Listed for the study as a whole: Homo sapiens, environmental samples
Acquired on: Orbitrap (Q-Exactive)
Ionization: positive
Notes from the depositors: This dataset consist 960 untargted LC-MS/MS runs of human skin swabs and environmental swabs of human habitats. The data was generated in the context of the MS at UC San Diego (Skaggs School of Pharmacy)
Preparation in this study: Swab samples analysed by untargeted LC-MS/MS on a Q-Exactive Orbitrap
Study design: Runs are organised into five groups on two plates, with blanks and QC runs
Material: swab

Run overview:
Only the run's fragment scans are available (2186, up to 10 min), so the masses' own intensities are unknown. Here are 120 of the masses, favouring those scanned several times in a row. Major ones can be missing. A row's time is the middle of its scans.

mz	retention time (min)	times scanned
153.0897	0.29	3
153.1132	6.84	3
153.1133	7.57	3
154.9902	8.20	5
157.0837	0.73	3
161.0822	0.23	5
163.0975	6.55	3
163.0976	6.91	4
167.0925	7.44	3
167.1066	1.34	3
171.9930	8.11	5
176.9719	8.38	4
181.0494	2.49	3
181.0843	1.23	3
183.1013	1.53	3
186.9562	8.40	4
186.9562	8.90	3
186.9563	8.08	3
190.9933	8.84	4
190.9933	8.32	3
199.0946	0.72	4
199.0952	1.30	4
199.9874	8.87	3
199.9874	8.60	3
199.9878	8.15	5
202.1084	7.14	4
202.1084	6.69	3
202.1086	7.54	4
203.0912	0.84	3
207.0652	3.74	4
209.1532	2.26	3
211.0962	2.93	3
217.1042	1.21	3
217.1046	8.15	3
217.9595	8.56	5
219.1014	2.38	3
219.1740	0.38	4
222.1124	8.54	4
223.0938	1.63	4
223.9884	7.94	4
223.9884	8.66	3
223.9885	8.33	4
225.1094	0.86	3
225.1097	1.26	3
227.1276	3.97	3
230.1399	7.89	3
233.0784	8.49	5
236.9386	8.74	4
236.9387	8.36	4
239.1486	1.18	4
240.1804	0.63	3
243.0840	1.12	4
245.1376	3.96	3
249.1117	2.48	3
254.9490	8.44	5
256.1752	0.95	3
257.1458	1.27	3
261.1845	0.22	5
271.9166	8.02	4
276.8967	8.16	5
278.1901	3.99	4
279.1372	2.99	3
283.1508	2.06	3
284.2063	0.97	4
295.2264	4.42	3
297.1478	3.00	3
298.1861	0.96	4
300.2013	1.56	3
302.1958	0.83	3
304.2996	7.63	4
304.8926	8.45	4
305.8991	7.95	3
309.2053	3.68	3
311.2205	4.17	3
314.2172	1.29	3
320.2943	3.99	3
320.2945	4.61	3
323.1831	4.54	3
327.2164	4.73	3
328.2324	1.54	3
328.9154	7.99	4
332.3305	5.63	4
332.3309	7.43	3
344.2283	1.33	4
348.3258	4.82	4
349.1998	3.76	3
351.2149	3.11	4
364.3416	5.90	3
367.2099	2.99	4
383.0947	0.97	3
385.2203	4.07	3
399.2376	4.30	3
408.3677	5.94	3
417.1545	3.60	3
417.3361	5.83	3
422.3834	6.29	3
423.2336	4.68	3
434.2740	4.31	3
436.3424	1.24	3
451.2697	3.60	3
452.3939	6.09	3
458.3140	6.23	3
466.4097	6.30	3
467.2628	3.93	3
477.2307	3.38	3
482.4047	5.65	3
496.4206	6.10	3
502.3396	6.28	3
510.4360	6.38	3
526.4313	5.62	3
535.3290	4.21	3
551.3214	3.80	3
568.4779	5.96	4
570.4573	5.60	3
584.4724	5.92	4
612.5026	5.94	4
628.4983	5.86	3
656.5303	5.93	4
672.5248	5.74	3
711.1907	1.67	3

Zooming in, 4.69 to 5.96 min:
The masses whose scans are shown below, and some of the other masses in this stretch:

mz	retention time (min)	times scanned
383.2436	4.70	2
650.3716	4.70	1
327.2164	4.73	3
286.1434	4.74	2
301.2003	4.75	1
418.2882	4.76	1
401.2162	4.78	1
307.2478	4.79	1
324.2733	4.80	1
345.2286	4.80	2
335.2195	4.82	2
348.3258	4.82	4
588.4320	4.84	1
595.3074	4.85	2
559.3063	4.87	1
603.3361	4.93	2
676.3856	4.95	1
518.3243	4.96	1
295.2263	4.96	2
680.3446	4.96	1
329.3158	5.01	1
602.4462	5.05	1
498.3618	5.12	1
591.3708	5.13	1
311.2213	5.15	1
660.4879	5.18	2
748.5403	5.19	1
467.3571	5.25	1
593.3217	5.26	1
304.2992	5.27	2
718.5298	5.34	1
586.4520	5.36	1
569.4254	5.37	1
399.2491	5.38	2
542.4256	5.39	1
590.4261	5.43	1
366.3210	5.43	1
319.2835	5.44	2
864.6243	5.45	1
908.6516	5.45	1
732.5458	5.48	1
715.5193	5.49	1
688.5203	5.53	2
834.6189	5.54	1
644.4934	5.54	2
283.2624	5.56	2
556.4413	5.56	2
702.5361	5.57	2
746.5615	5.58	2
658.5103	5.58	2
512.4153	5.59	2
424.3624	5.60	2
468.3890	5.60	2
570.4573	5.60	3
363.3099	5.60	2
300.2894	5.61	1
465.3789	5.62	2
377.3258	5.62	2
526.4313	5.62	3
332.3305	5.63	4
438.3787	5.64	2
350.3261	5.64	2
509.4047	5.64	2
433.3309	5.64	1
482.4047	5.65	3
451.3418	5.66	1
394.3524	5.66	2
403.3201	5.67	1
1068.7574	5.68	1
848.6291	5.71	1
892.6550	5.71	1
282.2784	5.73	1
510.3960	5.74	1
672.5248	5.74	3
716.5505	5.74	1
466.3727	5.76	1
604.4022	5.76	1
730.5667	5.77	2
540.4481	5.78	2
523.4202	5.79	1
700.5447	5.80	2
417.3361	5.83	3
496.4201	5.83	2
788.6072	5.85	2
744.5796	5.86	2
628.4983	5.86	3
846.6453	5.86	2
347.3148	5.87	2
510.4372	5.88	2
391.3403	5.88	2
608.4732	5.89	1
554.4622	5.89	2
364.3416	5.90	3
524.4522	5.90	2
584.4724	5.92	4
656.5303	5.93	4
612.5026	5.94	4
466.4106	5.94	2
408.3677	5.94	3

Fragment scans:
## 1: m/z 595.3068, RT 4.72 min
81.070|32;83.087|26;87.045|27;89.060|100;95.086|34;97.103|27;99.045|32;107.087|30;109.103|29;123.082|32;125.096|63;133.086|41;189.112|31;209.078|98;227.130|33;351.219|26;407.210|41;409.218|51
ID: Ion formula probably C31H47O11+. This scan alone may not settle the call.

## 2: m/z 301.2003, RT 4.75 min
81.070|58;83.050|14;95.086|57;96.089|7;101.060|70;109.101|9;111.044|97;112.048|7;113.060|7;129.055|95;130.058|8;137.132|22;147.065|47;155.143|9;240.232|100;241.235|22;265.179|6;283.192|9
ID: The ion is C16H29O5+.

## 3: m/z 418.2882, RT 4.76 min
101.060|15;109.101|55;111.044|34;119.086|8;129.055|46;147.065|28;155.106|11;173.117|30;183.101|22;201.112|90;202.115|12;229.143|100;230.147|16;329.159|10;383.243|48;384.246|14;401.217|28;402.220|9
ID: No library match. No formula scored well. Small ions: 119.086 C9H11+, 111.044 C6H7O2+, 109.101 C8H13+, 101.060 C5H9O2+.

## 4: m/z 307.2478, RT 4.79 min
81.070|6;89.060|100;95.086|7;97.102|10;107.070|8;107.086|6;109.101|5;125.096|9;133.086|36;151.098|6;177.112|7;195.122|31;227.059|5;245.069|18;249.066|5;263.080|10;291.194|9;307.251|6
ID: C16H35O5+; most likely C16H34O5 as [M+H]+. No structure assigned. Likely class: Organooxygen compounds.
Structure candidates for C16H34O5 [M+H]+, most likely first: CCCCCCCCOCCOCCOCCOCCO: 34%; something else: 66%

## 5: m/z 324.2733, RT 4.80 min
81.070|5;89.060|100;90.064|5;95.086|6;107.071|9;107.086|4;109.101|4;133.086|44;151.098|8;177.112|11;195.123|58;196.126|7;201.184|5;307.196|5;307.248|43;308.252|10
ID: Comes out with scan 4, and the two masses fit one molecule, C16H34O5, as [M+H]+ there and [M+NH4]+ here. Assigned product ions: 307.248 C16H35O5+, 195.123 C8H19O5+, 177.112 C8H17O4+, 89.060 C4H9O2+. Tentatively CCCCCCCCOCCOCCOCCOCCO (C16H34O5, [M+NH4]+). Likely class: Organooxygen compounds.
Structure candidates for C16H34O5 [M+NH4]+, most likely first: CCCCCCCCOCCOCCOCCOCCO: 70%; something else: 30%

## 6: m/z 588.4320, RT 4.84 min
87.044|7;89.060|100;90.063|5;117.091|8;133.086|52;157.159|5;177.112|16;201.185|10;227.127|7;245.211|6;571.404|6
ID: C28H62NO11+; most likely C28H58O11 as [M+NH4]+. No structure assigned. Likely class: Organooxygen compounds.
Structure candidates for C28H58O11 [M+NH4]+, most likely first: CCCCCCCCOCCOCCOCCOCCOCCOCCOCCOCCOCCOCCO: 44%; something else: 56%

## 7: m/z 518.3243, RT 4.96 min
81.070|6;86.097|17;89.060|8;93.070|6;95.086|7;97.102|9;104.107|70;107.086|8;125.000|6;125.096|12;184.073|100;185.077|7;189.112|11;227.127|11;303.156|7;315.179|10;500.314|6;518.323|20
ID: LPC 18:3, C26H48NO7P, [M+H]+; lysophosphatidylcholine by its class-specific fragments.

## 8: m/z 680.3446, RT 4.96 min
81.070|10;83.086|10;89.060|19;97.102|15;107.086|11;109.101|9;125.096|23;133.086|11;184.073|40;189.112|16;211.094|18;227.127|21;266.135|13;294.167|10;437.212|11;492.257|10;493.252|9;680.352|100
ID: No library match. No formula scored well. Small ions: 125.096 C8H13O+, 107.086 C8H11+, 97.102 C7H13+, 89.060 C4H9O2+, 83.086 C6H11+.

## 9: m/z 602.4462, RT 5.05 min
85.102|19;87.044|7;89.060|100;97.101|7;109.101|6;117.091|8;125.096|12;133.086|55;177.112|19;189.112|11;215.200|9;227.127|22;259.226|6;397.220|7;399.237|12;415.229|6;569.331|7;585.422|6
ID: Fragment formulas: 227.127 C12H19O4+, 177.112 C8H17O4+, 89.060 C4H9O2+, 85.102 C6H13+. C29H64NO11+; most likely C29H60O11 as [M+NH4]+. No structure assigned. Likely class: Organooxygen compounds.
Structure candidates for C29H60O11 [M+NH4]+, most likely first: CCCCCCCCCOCCOCCOCCOCCOCCOCCOCCOCCOCCOCCO: 49%; something else: 51%

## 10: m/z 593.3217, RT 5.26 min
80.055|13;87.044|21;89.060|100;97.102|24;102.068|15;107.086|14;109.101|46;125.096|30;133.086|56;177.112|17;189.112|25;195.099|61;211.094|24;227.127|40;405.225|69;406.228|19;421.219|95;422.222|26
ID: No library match. No formula scored well. Small ions: 109.101 C8H13+, 107.086 C8H11+, 97.102 C7H13+, 89.060 C4H9O2+, 87.044 C4H7O2+.

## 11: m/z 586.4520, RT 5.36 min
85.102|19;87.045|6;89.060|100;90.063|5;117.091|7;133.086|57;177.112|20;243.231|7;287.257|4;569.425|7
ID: [M+NH4]+ of C29H60O10; a weak lead is CCCCCCCCCCCOCCOCCOCCOCCOCCOCCOCCOCCOCCO or something close to it.

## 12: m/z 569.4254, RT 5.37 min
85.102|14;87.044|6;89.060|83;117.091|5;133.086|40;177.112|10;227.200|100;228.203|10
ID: Comes out with scan 11, and together they fit one molecule, C29H60O10, as [M+NH4]+ there and [M+H]+ here. That would make the ion C29H61O10+.

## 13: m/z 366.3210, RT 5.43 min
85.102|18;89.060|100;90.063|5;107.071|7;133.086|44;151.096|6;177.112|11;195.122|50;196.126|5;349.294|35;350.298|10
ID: C19H44NO5+; most likely C19H40O5 as [M+NH4]+. No structure assigned. Likely class: Organooxygen compounds.
Structure candidates for C19H40O5 [M+NH4]+, most likely first: 2-[2-[2-(2-undecoxyethoxy)ethoxy]ethoxy]ethanol, CCCCCCCCCCCOCCOCCOCCOCCO: 49%; something else: 51%

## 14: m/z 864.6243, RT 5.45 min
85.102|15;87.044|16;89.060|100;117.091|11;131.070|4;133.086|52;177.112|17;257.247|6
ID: Assigned ions: 177.112 C8H17O4+, 89.060 C4H9O2+. C42H90NO16+; most likely C42H86O16 as [M+NH4]+. No structure assigned. Likely class: Organooxygen compounds.

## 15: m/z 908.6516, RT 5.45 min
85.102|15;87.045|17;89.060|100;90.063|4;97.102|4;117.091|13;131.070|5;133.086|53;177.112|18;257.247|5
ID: Assigned product ions: 177.112 C8H17O4+, 89.060 C4H9O2+, 87.045 C4H7O2+. C44H94NO17+; most likely C44H90O17 as [M+NH4]+. No structure assigned. Likely class: Organooxygen compounds.

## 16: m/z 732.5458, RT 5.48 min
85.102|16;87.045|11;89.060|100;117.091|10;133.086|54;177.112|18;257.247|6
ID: [M+NH4]+ of C36H74O13; a weak lead is CCCCCCCCCCCCOCCOCCOCCOCCOCCOCCOCCOCCOCCOCCOCCOCCO or something close to it. Likely class: Organooxygen compounds.

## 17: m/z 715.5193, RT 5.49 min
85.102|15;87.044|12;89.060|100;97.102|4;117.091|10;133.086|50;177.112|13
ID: Comes out with scan 16, and together they fit one molecule, C36H74O13, as [M+NH4]+ there and [M+H]+ here. So this ion is probably C36H75O13+.

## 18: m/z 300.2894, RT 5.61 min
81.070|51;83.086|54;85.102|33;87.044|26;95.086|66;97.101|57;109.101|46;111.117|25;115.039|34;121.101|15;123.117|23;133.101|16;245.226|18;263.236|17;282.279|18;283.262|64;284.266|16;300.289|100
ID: Peaks explained: 283.262 C18H35O2+, 95.086 C7H11+. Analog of Heptadecanoyl Ethanolamide (CCCCCCCCCCCCCCCCC(=O)NCCO); mass difference -14.0157, -CH2. 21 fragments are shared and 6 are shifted. Formula C18H37NO2, [M+H]+. The link is tentative.

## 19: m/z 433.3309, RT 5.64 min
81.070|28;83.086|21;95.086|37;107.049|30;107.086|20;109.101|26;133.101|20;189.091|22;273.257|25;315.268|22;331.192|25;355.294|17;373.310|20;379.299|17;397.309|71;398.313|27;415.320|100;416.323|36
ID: The ion is C27H45O4+.

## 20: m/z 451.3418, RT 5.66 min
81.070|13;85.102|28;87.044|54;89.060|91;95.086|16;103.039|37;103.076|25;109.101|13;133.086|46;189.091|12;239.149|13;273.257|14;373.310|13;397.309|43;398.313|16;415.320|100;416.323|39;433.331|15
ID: The ion is C27H47O5+.

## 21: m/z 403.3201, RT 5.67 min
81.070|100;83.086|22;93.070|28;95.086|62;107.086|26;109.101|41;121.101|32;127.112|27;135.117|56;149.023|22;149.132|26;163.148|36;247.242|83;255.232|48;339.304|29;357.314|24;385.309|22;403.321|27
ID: Peaks explained: 247.242 C18H31+, 95.086 C7H11+, 81.070 C6H9+. The ion is C26H43O3+.

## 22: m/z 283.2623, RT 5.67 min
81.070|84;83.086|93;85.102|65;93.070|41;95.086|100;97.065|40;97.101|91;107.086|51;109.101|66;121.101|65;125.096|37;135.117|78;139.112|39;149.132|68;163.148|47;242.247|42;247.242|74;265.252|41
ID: Appears at about the same time as scan 18, and together they fit one molecule, C18H37NO2, as [M+H]+ there and [M+H-NH3]+ here. Going by this scan only: Losses: H4O2 (two waters) to 247.242. Tentative: FA 18:1 (C18H34O2, [M+H]+). Belongs to fatty acid.

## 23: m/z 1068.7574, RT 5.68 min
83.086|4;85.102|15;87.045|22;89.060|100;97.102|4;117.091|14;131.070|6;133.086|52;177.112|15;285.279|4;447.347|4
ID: Assigned ions: 177.112 C8H17O4+, 89.060 C4H9O2+, 87.045 C4H7O2+. [M+NH4]+ of C52H106O20; a weak lead is CCCCCCCCCCCCCCOCCOCCOCCOCCOCCOCCOCCOCCOCCOCCOCCOCCOCCOCCOCCOCCOCCOCCOCCO or something close to it.
Structure candidates for C52H106O20 [M+NH4]+, most likely first: CCCCCCCCCCCCCCOCCOCCOCCOCCOCCOCCOCCOCCOCCOCCOCCOCCOCCOCCOCCOCCOCCOCCOCCO: 34%; something else: 66%

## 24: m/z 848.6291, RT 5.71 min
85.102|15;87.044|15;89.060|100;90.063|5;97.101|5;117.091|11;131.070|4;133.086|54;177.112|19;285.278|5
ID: C42H90NO15+; most likely C42H86O15 as [M+NH4]+. No structure assigned.
Structure candidates for C42H86O15 [M+NH4]+, most likely first: CCCCCCCCCCCCCCOCCOCCOCCOCCOCCOCCOCCOCCOCCOCCOCCOCCOCCOCCO: 47%; something else: 53%

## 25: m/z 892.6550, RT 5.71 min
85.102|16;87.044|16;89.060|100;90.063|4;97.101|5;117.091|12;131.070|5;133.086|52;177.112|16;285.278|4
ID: [M+NH4]+ of C44H90O16; a weak lead is CCCCCCCCCCCCCCOCCOCCOCCOCCOCCOCCOCCOCCOCCOCCOCCOCCOCCOCCOCCO or something close to it.
Structure candidates for C44H90O16 [M+NH4]+, most likely first: CCCCCCCCCCCCCCOCCOCCOCCOCCOCCOCCOCCOCCOCCOCCOCCOCCOCCOCCOCCO: 33%; something else: 67%

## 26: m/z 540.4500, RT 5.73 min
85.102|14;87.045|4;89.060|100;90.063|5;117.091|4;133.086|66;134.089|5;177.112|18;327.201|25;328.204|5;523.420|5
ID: Fragments: 523.420 C28H59O8+, 327.201 C14H31O8+, 117.091 C6H13O2+, 87.045 C4H7O2+, 85.102 C6H13+. [M+NH4]+ of C28H58O8; a weak lead is CCCCCCCCCCCCCCOCCOCCOCCOCCOCCOCCOCCO or something close to it. Likely class: Organooxygen compounds.

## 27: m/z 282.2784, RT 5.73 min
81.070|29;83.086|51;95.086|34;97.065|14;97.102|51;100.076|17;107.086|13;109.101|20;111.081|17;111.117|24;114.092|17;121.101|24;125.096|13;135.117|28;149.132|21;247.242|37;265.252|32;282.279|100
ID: Assigned ions: 247.242 C18H31+, 97.102 C7H13+, 95.086 C7H11+, 83.086 C6H11+. Tentatively the lipid FA 18:1 amide (C18H35NO, [M+H]+).

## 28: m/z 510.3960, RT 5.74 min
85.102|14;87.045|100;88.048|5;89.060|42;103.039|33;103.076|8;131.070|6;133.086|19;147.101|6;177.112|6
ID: Fragment formulas: 177.112 C8H17O4+, 103.076 C5H11O2+, 103.039 C4H7O3+, 89.060 C4H9O2+, 87.045 C4H7O2+, 85.102 C6H13+. C26H56NO8+; most likely C26H52O8 as [M+NH4]+. No structure assigned.
Structure candidates for C26H52O8 [M+NH4]+, most likely first: CCCCCCCCCCCCCCOCCOCCOCCOCCOCCOCC(=O)O: 13%; something else: 87%

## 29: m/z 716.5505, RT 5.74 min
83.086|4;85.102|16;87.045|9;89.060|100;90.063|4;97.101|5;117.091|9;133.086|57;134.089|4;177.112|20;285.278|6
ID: [M+NH4]+ of C36H74O12; a weak lead is CCCCCCCCCCCCCCOCCOCCOCCOCCOCCOCCOCCOCCOCCOCCOCCO or something close to it. Likely class: Organooxygen compounds.

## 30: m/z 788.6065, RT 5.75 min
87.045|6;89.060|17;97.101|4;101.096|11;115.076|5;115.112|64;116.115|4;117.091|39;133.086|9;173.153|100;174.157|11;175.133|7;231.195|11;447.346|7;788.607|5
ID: Fragments: 173.153 C10H21O2+, 117.091 C6H13O2+, 115.112 C7H15O+, 89.060 C4H9O2+. C40H86NO13+; most likely C40H82O13 as [M+NH4]+. No structure assigned. Likely class: Organooxygen compounds.
Structure candidates for C40H82O13 [M+NH4]+, most likely first: CCCCOCC(C)OCC(C)OCC(C)OCC(C)OCC(C)OCC(C)OCC(C)OCC(C)OCC(C)OCC(C)OCC(C)OCC(C)O: 49%; CCCCOC(C)COC(C)COC(C)COC(C)COC(C)COC(C)COC(C)COC(C)COC(C)COC(C)COC(C)COC(C)CO: 15%; something else: 36%

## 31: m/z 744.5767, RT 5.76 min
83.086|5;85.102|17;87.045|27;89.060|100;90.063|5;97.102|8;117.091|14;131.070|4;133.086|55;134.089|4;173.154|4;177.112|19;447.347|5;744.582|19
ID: Fragment formulas: 89.060 C4H9O2+, 87.045 C4H7O2+. [M+NH4]+ of C38H78O12; a weak lead is CCCCCCCCCCCCCCCCOCCOCCOCCOCCOCCOCCOCCOCCOCCOCCOCCO or something close to it. Likely class: Organooxygen compounds.

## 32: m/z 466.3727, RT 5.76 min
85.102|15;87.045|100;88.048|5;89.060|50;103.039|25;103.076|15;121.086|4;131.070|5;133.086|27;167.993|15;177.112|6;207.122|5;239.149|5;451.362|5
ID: Ion formula probably C24H52NO7+.
Structure candidates for C24H48O7 [M+NH4]+, most likely first: CCCCCCCCCCCCCCOCCOCCOCCOCCOCC(=O)O: 31%; something else: 69%

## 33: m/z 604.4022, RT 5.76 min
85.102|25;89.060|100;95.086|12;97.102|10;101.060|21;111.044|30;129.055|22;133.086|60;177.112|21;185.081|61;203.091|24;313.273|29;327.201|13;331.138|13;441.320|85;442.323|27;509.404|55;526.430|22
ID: Ion formula probably C31H58NO10+.

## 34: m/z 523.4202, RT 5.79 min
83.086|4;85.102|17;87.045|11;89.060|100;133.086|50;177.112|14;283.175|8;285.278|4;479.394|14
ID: Elutes with scan 26, and together they fit one molecule, C28H58O8, as [M+NH4]+ there and [M+H]+ here. So this ion is probably C28H59O8+.
Structure candidates for C28H58O8 [M+H]+, most likely first: CCCCCCCCCCCCCCOCCOCCOCCOCCOCCOCCOCCO: 47%; something else: 53%

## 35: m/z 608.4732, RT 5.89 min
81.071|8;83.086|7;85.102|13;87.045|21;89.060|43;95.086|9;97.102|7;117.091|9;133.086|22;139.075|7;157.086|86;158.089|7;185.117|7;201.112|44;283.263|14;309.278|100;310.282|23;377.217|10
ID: Peaks explained: 309.278 C20H37O2+, 157.086 C8H13O3+. C32H66NO9+; most likely C32H62O9 as [M+NH4]+. No structure assigned.

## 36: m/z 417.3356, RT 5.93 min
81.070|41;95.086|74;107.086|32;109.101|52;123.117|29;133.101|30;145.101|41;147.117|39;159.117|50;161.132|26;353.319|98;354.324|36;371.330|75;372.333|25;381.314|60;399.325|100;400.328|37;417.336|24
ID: Fragment formulas: 399.325 C27H43O2+, 95.086 C7H11+. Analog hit: 7alpha-Hydroxycholesterol | CC(C)CCCC(C)C1CCC2C3C(O)C=C4CC(O)CCC4(C)C3CCC12C | [M+H-H2O]+ | delta +31.9898 | +O2. 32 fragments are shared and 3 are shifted. That gives C27H45O3+. Treat the relationship as a lead only.

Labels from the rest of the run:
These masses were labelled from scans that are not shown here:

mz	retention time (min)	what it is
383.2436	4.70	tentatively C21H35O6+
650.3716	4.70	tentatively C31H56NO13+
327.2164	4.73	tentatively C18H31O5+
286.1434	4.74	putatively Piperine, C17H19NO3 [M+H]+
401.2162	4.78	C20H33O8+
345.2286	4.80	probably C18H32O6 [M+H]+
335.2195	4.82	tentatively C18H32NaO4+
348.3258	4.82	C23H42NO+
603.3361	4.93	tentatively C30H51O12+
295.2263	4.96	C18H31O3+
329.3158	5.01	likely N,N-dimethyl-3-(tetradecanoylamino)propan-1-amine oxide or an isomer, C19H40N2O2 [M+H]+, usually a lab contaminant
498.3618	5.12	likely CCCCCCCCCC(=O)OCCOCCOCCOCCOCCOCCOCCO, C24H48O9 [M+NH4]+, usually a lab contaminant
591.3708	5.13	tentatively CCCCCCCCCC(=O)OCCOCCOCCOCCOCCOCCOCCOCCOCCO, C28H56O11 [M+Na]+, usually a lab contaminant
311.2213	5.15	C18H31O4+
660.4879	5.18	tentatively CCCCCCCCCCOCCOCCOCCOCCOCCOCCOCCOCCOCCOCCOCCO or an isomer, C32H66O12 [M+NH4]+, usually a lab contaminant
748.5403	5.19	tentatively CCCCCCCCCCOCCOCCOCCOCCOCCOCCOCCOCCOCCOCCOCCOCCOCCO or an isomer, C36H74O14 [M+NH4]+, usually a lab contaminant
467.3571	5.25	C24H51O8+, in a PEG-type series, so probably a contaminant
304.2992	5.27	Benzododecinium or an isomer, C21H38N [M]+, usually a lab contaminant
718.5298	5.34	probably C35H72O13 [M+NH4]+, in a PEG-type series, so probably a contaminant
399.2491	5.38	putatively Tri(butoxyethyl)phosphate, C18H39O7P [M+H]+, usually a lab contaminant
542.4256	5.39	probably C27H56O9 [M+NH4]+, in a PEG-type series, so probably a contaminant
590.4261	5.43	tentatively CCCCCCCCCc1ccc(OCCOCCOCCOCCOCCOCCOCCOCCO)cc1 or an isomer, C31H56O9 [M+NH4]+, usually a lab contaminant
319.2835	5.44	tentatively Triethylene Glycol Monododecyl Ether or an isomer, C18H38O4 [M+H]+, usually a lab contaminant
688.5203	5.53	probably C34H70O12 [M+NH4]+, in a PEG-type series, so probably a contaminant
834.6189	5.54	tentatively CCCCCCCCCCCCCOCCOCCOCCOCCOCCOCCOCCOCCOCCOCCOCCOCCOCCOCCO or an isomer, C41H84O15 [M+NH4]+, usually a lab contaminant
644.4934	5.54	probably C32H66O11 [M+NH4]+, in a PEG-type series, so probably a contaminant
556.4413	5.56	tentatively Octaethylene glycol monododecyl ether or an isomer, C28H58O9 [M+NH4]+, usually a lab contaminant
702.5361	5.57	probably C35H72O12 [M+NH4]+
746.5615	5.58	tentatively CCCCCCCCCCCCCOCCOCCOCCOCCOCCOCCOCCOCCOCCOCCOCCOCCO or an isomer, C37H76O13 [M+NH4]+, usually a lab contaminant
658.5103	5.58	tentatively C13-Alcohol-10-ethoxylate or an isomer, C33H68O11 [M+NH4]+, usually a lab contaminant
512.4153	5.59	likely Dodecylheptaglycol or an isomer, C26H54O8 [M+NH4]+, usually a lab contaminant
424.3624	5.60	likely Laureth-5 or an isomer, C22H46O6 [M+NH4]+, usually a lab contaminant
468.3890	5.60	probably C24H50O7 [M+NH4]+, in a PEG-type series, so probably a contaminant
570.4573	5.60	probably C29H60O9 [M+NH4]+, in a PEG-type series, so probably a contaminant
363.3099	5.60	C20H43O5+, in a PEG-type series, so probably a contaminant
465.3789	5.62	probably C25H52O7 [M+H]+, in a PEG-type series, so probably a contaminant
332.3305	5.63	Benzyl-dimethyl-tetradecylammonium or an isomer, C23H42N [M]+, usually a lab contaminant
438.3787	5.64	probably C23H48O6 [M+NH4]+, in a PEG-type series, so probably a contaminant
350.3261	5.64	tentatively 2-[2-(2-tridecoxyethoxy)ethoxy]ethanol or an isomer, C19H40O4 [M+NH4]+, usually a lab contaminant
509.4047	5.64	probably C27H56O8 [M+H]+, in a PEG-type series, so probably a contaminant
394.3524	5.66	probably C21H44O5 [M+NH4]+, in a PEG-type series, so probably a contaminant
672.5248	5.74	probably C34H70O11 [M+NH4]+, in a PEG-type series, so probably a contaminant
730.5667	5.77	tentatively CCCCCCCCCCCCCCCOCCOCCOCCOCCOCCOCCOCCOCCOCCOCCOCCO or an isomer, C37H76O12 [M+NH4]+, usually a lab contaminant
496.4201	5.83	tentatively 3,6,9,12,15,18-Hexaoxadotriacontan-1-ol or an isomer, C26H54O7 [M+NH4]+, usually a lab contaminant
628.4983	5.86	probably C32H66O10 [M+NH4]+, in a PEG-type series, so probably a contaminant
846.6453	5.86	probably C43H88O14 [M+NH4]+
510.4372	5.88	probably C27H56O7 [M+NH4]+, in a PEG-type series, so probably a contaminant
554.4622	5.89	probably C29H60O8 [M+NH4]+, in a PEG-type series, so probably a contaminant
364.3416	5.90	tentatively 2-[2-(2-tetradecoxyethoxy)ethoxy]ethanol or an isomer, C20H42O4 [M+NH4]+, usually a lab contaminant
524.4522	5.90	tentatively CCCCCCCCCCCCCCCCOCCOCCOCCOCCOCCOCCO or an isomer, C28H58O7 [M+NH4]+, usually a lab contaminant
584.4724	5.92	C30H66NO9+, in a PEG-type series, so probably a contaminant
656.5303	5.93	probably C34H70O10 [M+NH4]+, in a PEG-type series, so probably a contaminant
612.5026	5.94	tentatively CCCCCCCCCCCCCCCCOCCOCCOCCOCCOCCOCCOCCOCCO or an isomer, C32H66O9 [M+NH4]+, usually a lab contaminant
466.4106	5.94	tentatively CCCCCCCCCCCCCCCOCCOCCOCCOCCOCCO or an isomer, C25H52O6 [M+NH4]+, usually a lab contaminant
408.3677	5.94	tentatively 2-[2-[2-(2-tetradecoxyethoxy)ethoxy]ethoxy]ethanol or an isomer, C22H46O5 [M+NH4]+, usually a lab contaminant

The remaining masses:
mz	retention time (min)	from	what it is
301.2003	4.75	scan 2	C16H29O5+
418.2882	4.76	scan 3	unknown
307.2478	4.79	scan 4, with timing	probably [M+H]+ of the molecule that gives 324.2733 (tentatively CCCCCCCCOCCOCCOCCOCCO), usually a lab contaminant
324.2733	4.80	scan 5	tentatively CCCCCCCCOCCOCCOCCOCCO, C16H34O5 [M+NH4]+, usually a lab contaminant
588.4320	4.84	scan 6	probably C28H58O11 [M+NH4]+, in a PEG-type series, so probably a contaminant
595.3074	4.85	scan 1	tentatively C31H47O11+
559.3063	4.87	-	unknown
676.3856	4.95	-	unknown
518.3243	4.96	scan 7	LPC 18:3, C26H48NO7P [M+H]+
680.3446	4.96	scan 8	unknown
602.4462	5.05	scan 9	probably C29H60O11 [M+NH4]+, in a PEG-type series, so probably a contaminant
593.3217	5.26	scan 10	unknown
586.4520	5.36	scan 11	tentatively CCCCCCCCCCCOCCOCCOCCOCCOCCOCCOCCOCCOCCO or an isomer, C29H60O10 [M+NH4]+, usually a lab contaminant
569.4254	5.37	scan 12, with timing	probably [M+H]+ of the molecule that gives 586.4520 (tentatively CCCCCCCCCCCOCCOCCOCCOCCOCCOCCOCCOCCOCCO or an isomer), usually a lab contaminant
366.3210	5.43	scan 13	probably C19H40O5 [M+NH4]+, in a PEG-type series, so probably a contaminant
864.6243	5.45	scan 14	probably C42H86O16 [M+NH4]+, in a PEG-type series, so probably a contaminant
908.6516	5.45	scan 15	probably C44H90O17 [M+NH4]+, in a PEG-type series, so probably a contaminant
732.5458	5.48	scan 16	tentatively CCCCCCCCCCCCOCCOCCOCCOCCOCCOCCOCCOCCOCCOCCOCCOCCO or an isomer, C36H74O13 [M+NH4]+, usually a lab contaminant
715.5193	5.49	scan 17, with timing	probably [M+H]+ of the molecule that gives 732.5458 (C36H74O13), usually a lab contaminant
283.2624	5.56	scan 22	tentatively FA 18:1 or an isomer, C18H34O2 [M+H]+
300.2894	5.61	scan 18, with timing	probably [M+NH4]+ of the molecule that gives 283.2624 (tentatively FA 18:1 or an isomer)
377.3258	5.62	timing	probably [M+H]+ of the molecule that gives 394.3524 (C21H44O5), in a PEG-type series, so probably a contaminant
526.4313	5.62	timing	probably [M+NH4]+ of the molecule that gives 509.4047 (C27H56O8), in a PEG-type series, so probably a contaminant
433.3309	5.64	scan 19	C27H45O4+
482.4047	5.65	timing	probably [M+NH4]+ of the molecule that gives 465.3789 (C25H52O7), in a PEG-type series, so probably a contaminant
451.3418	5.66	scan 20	C27H47O5+
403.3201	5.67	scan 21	C26H43O3+
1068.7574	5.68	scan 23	tentatively CCCCCCCCCCCCCCOCCOCCOCCOCCOCCOCCOCCOCCOCCOCCOCCOCCOCCOCCOCCOCCOCCOCCOCCO or an isomer, C52H106O20 [M+NH4]+, usually a lab contaminant
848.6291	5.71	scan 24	probably C42H86O15 [M+NH4]+, in a PEG-type series, so probably a contaminant
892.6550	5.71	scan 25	tentatively CCCCCCCCCCCCCCOCCOCCOCCOCCOCCOCCOCCOCCOCCOCCOCCOCCOCCOCCOCCO or an isomer, C44H90O16 [M+NH4]+, usually a lab contaminant
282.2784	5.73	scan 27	tentatively FA 18:1 amide, C18H35NO [M+H]+, usually a lab contaminant
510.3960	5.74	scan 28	probably C26H52O8 [M+NH4]+
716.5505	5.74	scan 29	tentatively CCCCCCCCCCCCCCOCCOCCOCCOCCOCCOCCOCCOCCOCCOCCOCCO or an isomer, C36H74O12 [M+NH4]+, usually a lab contaminant
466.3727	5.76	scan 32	tentatively C24H52NO7+
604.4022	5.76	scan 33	tentatively C31H58NO10+
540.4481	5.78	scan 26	tentatively CCCCCCCCCCCCCCOCCOCCOCCOCCOCCOCCOCCO or an isomer, C28H58O8 [M+NH4]+, usually a lab contaminant
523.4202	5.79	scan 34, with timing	probably [M+H]+ of the molecule that gives 540.4481 (tentatively CCCCCCCCCCCCCCOCCOCCOCCOCCOCCOCCOCCO or an isomer), usually a lab contaminant
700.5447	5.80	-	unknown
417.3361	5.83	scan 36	C27H45O3+
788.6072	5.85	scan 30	probably C40H82O13 [M+NH4]+
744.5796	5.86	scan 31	tentatively CCCCCCCCCCCCCCCCOCCOCCOCCOCCOCCOCCOCCOCCOCCOCCOCCO or an isomer, C38H78O12 [M+NH4]+, usually a lab contaminant
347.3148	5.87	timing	probably [M+H]+ of the molecule that gives 364.3416 (tentatively 2-[2-(2-tetradecoxyethoxy)ethoxy]ethanol or an isomer), usually a lab contaminant
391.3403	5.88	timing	probably [M+H]+ of the molecule that gives 408.3677 (C22H46O5), usually a lab contaminant
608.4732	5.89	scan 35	probably C32H62O9 [M+NH4]+

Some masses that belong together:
- At 4.80 min, 2 masses probably come from one molecule, tentatively CCCCCCCCOCCOCCOCCOCCO (C16H34O5), usually a lab contaminant: 324.2733 [M+NH4]+ and 307.2478 [M+H]+.
- At 5.36 min, 2 masses probably come from one molecule, tentatively CCCCCCCCCCCOCCOCCOCCOCCOCCOCCOCCOCCOCCO or an isomer (C29H60O10), usually a lab contaminant: 586.4520 [M+NH4]+ and 569.4254 [M+H]+.
- At 5.48 min, 2 masses probably come from one molecule, tentatively CCCCCCCCCCCCOCCOCCOCCOCCOCCOCCOCCOCCOCCOCCOCCOCCO or an isomer (C36H74O13), usually a lab contaminant: 732.5458 [M+NH4]+ and 715.5193 [M+H]+.
- At 5.56 min, 2 masses probably come from one molecule, tentatively FA 18:1 or an isomer (C18H34O2): 283.2624 [M+H]+ and 300.2894 [M+NH4]+.
- At 5.62 min, 2 masses probably come from one molecule, C25H52O7, in a PEG-type series, so probably a contaminant: 465.3789 [M+H]+ and 482.4047 [M+NH4]+.
- At 5.64 min, 2 masses probably come from one molecule, C27H56O8, in a PEG-type series, so probably a contaminant: 509.4047 [M+H]+ and 526.4313 [M+NH4]+.
- At 5.66 min, 2 masses probably come from one molecule, C21H44O5, in a PEG-type series, so probably a contaminant: 394.3524 [M+NH4]+ and 377.3258 [M+H]+.
- At 5.78 min, 2 masses probably come from one molecule, tentatively CCCCCCCCCCCCCCOCCOCCOCCOCCOCCOCCOCCO or an isomer (C28H58O8), usually a lab contaminant: 540.4481 [M+NH4]+ and 523.4202 [M+H]+.
- At 5.90 min, 2 masses probably come from one molecule, tentatively 2-[2-(2-tetradecoxyethoxy)ethoxy]ethanol or an isomer (C20H42O4), usually a lab contaminant: 364.3416 [M+NH4]+ and 347.3148 [M+H]+.
- At 5.94 min, 2 masses probably come from one molecule, tentatively 2-[2-[2-(2-tetradecoxyethoxy)ethoxy]ethoxy]ethanol or an isomer (C22H46O5), usually a lab contaminant: 408.3677 [M+NH4]+ and 391.3403 [M+H]+.